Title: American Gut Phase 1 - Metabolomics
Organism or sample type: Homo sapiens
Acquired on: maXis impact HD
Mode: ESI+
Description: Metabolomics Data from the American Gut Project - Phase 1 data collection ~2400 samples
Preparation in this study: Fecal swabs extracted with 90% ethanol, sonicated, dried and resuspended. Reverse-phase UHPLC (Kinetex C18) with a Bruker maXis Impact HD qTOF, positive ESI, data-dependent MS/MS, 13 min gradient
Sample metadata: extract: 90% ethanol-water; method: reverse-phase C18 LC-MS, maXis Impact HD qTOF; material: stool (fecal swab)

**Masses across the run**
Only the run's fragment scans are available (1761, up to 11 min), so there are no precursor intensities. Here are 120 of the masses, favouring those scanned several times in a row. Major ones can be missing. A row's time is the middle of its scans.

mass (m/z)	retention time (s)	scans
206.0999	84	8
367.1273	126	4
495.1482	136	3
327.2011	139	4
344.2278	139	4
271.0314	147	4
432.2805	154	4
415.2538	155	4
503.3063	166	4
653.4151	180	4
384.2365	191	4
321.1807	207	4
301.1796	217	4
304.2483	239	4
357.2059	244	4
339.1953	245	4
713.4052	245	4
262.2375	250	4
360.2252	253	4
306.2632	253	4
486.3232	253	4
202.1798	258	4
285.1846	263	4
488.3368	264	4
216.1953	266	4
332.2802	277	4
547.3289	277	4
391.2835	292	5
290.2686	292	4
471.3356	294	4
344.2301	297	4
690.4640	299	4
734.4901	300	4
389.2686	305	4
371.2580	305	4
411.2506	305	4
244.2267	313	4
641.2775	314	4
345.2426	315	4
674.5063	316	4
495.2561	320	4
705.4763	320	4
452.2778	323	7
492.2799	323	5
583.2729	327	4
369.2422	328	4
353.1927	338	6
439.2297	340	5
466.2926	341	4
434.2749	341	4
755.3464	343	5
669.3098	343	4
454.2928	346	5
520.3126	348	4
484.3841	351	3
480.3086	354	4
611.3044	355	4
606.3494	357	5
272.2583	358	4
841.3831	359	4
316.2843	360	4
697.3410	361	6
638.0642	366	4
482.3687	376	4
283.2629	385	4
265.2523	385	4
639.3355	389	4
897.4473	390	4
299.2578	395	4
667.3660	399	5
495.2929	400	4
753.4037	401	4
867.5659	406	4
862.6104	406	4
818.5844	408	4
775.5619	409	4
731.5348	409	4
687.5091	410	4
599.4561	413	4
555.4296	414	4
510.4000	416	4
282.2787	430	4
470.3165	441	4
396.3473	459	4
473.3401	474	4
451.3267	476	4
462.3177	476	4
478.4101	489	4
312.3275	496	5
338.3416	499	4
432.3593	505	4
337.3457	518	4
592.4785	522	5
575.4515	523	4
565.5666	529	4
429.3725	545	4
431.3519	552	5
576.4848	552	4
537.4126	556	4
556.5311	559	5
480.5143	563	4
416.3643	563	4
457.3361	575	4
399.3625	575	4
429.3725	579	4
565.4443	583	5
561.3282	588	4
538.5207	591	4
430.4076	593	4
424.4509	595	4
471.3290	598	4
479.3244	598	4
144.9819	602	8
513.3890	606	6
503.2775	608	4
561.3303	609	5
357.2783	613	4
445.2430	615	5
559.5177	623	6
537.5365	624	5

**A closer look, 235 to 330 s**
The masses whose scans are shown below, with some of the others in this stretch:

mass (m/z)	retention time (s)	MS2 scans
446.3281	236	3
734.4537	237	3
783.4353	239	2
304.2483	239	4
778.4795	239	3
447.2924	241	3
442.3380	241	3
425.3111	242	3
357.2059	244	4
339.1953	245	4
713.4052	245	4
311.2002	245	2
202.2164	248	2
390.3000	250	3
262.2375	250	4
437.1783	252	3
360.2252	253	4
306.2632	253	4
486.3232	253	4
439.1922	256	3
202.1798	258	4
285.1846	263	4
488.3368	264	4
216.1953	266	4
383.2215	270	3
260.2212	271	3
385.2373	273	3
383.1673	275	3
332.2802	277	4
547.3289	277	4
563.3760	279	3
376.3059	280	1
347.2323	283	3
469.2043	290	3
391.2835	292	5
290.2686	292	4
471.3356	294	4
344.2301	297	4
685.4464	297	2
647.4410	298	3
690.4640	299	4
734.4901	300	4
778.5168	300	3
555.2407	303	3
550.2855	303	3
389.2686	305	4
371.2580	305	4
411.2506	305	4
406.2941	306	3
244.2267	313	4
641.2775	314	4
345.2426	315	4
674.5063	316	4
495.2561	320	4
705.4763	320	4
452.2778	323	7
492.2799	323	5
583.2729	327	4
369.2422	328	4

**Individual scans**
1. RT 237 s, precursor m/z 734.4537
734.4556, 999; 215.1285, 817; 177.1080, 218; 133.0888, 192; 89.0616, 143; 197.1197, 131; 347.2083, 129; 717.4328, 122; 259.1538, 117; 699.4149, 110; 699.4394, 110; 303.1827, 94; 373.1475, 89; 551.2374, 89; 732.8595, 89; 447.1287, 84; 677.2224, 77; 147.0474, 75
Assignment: Composition C33H68NO16+; not identified further. A better scan would help confirm this. Estimated probability 0.92.
Peak formulas, by exact mass: 734.4556: precursor | 699.4149: C33H63O15+ loss of H2O + NH3 | 373.1475: C17H25O9+ | 347.2083: C20H29NO4+• | 303.1827: C18H25NO3+• | 259.1538: C13H23O5+ | 215.1285: C11H19O4+ | 197.1197: C14H15N+•

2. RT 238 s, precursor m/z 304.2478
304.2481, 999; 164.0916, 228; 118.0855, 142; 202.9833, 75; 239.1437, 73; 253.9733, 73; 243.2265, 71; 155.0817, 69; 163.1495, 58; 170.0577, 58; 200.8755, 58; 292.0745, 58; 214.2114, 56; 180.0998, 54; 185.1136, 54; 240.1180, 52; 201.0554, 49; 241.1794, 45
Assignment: Tentative composition C16H34NO4+. A better scan would help confirm this.

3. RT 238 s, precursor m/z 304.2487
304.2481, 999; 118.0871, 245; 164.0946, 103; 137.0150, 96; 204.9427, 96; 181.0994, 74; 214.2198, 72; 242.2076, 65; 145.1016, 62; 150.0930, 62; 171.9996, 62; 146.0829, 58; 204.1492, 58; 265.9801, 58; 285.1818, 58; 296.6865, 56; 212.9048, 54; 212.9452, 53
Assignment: Tentative composition C16H34NO4+. A better scan would help confirm this.

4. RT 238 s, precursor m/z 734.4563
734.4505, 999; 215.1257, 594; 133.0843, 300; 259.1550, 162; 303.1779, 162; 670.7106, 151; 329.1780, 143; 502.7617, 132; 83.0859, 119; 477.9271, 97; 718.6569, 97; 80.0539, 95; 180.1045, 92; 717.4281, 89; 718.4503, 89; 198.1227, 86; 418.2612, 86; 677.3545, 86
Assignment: Composition C33H68NO16+; not identified further. A better scan would help confirm this.

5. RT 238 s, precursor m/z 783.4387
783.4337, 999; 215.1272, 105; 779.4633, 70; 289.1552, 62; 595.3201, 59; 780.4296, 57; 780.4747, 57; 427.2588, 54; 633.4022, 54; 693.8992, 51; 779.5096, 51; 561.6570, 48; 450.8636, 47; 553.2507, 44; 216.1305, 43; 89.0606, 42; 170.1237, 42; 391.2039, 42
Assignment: Tentative composition C35H68NaO17+. This ion alone may not settle the call.

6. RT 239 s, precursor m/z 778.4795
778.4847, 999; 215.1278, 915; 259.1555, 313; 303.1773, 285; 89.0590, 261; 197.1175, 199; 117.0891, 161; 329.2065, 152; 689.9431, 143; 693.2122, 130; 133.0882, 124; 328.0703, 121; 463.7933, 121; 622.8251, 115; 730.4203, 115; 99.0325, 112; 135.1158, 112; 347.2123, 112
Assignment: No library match. No confident formula. By mass alone: 135.1158 C10H15+, 89.0590 C4H9O2+. Possible markers: 89.0590 (polyethylene glycol unit).

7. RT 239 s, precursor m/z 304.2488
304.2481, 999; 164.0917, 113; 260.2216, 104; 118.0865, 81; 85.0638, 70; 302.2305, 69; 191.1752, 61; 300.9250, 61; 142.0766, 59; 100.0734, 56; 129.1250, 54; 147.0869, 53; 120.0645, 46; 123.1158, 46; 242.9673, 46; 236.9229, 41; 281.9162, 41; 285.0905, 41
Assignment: Tentative composition C16H34NO4+. A better scan would help confirm this.

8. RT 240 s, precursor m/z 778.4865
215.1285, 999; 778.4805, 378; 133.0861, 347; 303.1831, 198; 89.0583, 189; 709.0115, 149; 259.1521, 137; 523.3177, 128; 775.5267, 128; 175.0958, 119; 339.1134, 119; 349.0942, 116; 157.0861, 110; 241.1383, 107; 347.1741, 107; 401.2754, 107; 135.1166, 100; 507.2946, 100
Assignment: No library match. No confident formula. By mass alone: 157.0861 C8H13O3+, 135.1166 C10H15+, 133.0861 C6H13O3+. Possible markers: 133.0861 (polyethylene glycol unit).

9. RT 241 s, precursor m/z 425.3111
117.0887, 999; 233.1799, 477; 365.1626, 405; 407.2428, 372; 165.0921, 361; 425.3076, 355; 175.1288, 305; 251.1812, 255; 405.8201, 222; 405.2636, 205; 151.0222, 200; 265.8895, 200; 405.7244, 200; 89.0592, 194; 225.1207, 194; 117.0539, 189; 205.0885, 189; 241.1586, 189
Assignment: Tentative composition C21H45O8+. Much of the strong signal is not assigned to this ion.

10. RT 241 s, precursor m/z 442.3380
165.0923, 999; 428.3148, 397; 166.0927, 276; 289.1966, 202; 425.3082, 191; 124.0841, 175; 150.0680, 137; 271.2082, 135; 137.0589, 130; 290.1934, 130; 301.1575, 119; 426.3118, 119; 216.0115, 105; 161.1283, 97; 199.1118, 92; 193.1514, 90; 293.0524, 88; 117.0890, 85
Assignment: Tentative composition C21H48NO8+. A better scan would help confirm this.

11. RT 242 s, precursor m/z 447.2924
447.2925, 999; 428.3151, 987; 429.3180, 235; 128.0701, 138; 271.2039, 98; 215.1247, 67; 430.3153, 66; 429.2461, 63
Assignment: Tentative composition C21H44NaO8+. This ion alone may not settle the call.

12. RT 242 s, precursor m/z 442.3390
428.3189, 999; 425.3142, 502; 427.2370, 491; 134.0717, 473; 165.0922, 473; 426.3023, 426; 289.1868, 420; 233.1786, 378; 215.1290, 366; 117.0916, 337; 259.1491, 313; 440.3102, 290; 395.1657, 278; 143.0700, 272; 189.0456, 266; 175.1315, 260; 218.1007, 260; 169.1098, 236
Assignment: Tentative composition C21H48NO8+. A better scan would help confirm this.

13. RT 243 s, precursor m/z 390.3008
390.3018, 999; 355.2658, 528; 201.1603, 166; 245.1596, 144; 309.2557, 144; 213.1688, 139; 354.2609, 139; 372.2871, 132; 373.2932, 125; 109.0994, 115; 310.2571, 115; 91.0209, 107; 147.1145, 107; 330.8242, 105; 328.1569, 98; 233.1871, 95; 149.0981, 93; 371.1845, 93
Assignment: Tentative composition C24H40NO3+.

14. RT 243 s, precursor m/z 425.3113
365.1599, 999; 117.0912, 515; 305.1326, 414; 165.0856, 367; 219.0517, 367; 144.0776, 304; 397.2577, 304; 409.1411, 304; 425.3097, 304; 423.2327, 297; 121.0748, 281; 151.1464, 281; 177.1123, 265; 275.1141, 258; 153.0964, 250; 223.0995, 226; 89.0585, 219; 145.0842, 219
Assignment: Tentative composition C21H45O8+. A better scan would help confirm this.

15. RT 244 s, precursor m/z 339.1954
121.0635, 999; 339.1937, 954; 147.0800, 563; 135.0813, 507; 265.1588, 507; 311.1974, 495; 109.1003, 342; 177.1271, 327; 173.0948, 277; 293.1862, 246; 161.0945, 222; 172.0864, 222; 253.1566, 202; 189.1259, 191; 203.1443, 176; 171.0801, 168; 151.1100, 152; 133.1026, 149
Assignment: Composition C22H27O3+; not identified further. A better scan would help confirm this.

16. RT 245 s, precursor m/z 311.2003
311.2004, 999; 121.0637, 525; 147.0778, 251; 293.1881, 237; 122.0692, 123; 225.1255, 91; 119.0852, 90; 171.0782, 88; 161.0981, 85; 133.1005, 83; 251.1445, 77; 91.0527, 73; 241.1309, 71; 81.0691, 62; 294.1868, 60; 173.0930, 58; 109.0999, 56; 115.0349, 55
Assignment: Composition C21H27O2+; not identified further. Possibly formed in the source.

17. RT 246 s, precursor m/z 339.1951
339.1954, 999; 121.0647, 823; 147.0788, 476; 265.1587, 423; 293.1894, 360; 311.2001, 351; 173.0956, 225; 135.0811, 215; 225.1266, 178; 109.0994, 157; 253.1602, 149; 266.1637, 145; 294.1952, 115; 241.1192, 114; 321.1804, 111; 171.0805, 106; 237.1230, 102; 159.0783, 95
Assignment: Composition C22H27O3+; not identified further. Estimated probability 1.00.
Peak formulas, by exact mass: 339.1954: precursor | 311.2001: C21H27O2+ loss of CO | 293.1894: C21H25O+ loss of CH2O2 | 265.1587: C19H21O+ loss of C3H6O2 | 225.1266: C16H17O+ | 173.0956: C12H13O+ | 171.0805: C12H11O+ | 135.0811: C9H11O+ | 121.0647: C8H9O+

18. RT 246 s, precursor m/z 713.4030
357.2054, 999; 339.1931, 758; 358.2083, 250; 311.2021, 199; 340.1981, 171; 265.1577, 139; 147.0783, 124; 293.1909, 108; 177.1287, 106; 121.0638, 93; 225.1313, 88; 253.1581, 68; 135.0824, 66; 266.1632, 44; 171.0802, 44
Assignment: Composition C44H57O8+; not identified further. Estimated probability 0.94. Likely class: Steroids and steroid derivatives.
Peak formulas, by exact mass: 357.2054: C22H29O4+ | 339.1931: C22H27O3+ | 293.1909: C21H25O+ | 265.1577: C19H21O+ | 253.1581: C18H21O+ | 171.0802: C12H11O+ | 121.0638: C8H9O+

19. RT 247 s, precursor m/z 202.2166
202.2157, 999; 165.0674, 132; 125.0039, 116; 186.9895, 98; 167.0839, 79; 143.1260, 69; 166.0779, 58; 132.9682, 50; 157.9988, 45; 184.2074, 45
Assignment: Tentative composition C12H28NO+.

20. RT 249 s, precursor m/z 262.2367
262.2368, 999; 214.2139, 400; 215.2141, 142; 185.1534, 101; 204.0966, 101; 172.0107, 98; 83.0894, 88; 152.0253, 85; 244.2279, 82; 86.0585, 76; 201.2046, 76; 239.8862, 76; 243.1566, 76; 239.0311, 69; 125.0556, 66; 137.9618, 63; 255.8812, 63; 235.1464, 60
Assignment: Tentative composition C14H32NO3+. A better scan would help confirm this.

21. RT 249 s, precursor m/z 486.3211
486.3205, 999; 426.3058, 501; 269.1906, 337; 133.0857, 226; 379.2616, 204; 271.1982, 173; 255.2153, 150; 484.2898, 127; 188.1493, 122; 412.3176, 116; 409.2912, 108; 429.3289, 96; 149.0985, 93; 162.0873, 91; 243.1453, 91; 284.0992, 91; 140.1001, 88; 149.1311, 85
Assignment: Tentative composition C29H44NO5+.

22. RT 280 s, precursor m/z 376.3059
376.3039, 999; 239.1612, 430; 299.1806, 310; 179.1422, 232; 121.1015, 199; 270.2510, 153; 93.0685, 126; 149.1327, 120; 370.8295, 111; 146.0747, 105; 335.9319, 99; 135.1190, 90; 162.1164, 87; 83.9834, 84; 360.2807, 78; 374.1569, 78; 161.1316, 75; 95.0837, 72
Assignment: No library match. No confident formula. By mass alone: 161.1316 C12H17+, 149.1327 C11H17+, 121.1015 C9H13+.

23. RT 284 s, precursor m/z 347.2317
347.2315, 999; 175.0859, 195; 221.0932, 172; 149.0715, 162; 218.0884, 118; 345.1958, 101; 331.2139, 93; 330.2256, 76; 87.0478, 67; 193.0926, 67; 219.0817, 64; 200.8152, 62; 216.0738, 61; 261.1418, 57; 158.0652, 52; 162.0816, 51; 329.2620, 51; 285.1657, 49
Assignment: Tentative composition C20H31N2O3+. A better scan would help confirm this.

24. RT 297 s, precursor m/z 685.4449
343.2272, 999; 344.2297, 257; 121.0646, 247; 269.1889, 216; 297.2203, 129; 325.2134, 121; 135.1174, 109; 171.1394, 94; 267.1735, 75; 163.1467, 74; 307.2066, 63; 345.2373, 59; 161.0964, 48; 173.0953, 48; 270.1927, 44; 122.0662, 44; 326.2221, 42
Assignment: Composition C44H61O6+; not identified further. Estimated probability 0.93.
Peak formulas, by exact mass: 343.2272: C22H31O3+ | 307.2066: C22H27O+ | 297.2203: C21H29O+ | 269.1889: C19H25O+ | 267.1735: C19H23O+ | 173.0953: C12H13O+ | 161.0964: C11H13O+ | 135.1174: C10H15+ | 121.0646: C8H9O+

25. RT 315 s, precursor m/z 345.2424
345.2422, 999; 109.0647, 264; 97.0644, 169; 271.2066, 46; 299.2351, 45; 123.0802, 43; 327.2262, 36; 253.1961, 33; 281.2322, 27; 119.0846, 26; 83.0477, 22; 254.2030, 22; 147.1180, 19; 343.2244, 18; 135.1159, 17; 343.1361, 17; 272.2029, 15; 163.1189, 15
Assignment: Composition C22H33O3+; not identified further. Estimated probability 1.00.
Peak formulas, by exact mass: 345.2422: precursor | 299.2351: C21H31O+ loss of CH2O2 | 271.2066: C19H27O+ loss of C3H6O2 | 253.1961: C19H25+ loss of C3H8O3 | 135.1159: C10H15+ | 123.0802: C8H11O+ | 119.0846: C9H11+ | 109.0647: C7H9O+ | 97.0644: C6H9O+

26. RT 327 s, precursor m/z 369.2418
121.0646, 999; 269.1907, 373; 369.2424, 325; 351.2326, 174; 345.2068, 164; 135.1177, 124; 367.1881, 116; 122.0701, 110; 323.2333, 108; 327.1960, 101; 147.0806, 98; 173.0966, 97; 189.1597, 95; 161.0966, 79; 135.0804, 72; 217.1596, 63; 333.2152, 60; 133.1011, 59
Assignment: Ion C24H33O3+, likely [M+H]+ of C24H32O3; structure open. Estimated probability 0.94.
Peak formulas, by exact mass: 369.2424: precursor | 351.2326: C24H31O2+ loss of H2O | 327.1960: C21H27O3+ loss of C3H6 | 269.1907: C19H25O+ | 217.1596: C15H21O+ | 173.0966: C12H13O+ | 161.0966: C11H13O+ | 147.0806: C10H11O+ | 135.0804: C9H11O+ | 133.1011: C10H13+ | 121.0646: C8H9O+
Ranked candidates for C24H32O3 [M+H]+: CC(C=CC(=O)O)C1CCC2C3CCC4=CC(=O)C=CC4(C)C3CCC12C, p=0.47 | not listed, p=0.53

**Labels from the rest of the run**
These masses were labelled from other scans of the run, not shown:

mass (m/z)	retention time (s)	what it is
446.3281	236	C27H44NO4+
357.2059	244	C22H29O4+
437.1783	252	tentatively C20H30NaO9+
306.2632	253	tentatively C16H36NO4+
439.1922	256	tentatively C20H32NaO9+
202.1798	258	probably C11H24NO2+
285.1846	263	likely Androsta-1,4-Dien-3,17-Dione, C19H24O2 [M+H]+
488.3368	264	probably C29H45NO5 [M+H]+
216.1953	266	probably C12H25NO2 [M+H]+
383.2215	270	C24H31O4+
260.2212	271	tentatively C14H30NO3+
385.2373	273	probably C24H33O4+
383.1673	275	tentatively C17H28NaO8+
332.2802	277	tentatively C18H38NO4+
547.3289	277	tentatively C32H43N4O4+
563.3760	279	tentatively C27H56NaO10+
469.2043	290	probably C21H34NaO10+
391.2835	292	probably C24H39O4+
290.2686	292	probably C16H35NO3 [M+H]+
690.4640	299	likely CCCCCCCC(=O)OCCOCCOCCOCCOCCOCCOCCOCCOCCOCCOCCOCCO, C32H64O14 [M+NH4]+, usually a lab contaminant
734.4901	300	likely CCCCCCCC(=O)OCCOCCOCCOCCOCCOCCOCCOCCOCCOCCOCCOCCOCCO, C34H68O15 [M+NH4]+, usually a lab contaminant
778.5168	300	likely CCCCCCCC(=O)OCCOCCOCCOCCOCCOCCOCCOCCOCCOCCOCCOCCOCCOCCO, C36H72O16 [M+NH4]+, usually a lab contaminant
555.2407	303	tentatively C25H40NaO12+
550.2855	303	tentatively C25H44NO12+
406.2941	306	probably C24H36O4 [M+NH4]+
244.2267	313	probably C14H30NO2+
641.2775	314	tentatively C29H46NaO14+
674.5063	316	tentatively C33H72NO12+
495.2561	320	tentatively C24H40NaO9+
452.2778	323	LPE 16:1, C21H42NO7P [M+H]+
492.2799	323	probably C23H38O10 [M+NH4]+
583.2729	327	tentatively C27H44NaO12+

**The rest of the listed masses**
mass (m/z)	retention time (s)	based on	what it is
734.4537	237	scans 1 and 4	probably C33H68NO16+
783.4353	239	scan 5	tentatively C35H68NaO17+
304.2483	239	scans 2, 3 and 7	tentatively C16H34NO4+
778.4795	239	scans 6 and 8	unlabelled
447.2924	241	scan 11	tentatively C21H44NaO8+
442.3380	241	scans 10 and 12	tentatively C21H48NO8+
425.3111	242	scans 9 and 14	tentatively C21H45O8+ (the spectrum may be mixed)
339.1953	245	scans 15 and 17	probably C22H27O3+
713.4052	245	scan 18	C44H57O8+
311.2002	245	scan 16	probably C21H27O2+
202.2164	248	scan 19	tentatively C12H28NO+
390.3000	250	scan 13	tentatively C24H40NO3+
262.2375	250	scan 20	tentatively C14H32NO3+
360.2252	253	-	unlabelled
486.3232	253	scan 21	tentatively C29H44NO5+
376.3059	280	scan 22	unlabelled
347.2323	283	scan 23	tentatively C20H31N2O3+
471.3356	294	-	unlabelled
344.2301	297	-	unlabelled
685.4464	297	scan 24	C44H61O6+
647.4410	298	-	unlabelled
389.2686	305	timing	probably [M+H]+ of the molecule that gives 406.2941 (C24H36O4)
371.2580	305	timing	probably [M+H-H2O]+ of the molecule that gives 406.2941 (C24H36O4)
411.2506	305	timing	probably [M+Na]+ of the molecule that gives 406.2941 (C24H36O4)
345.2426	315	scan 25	C22H33O3+
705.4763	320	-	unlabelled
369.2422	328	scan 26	probably C24H32O3 [M+H]+

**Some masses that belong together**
- At 306 s, 4 masses probably come from one molecule, C24H36O4: 406.2941 [M+NH4]+, 389.2686 [M+H]+, 411.2506 [M+Na]+ and 371.2580 [M+H-H2O]+.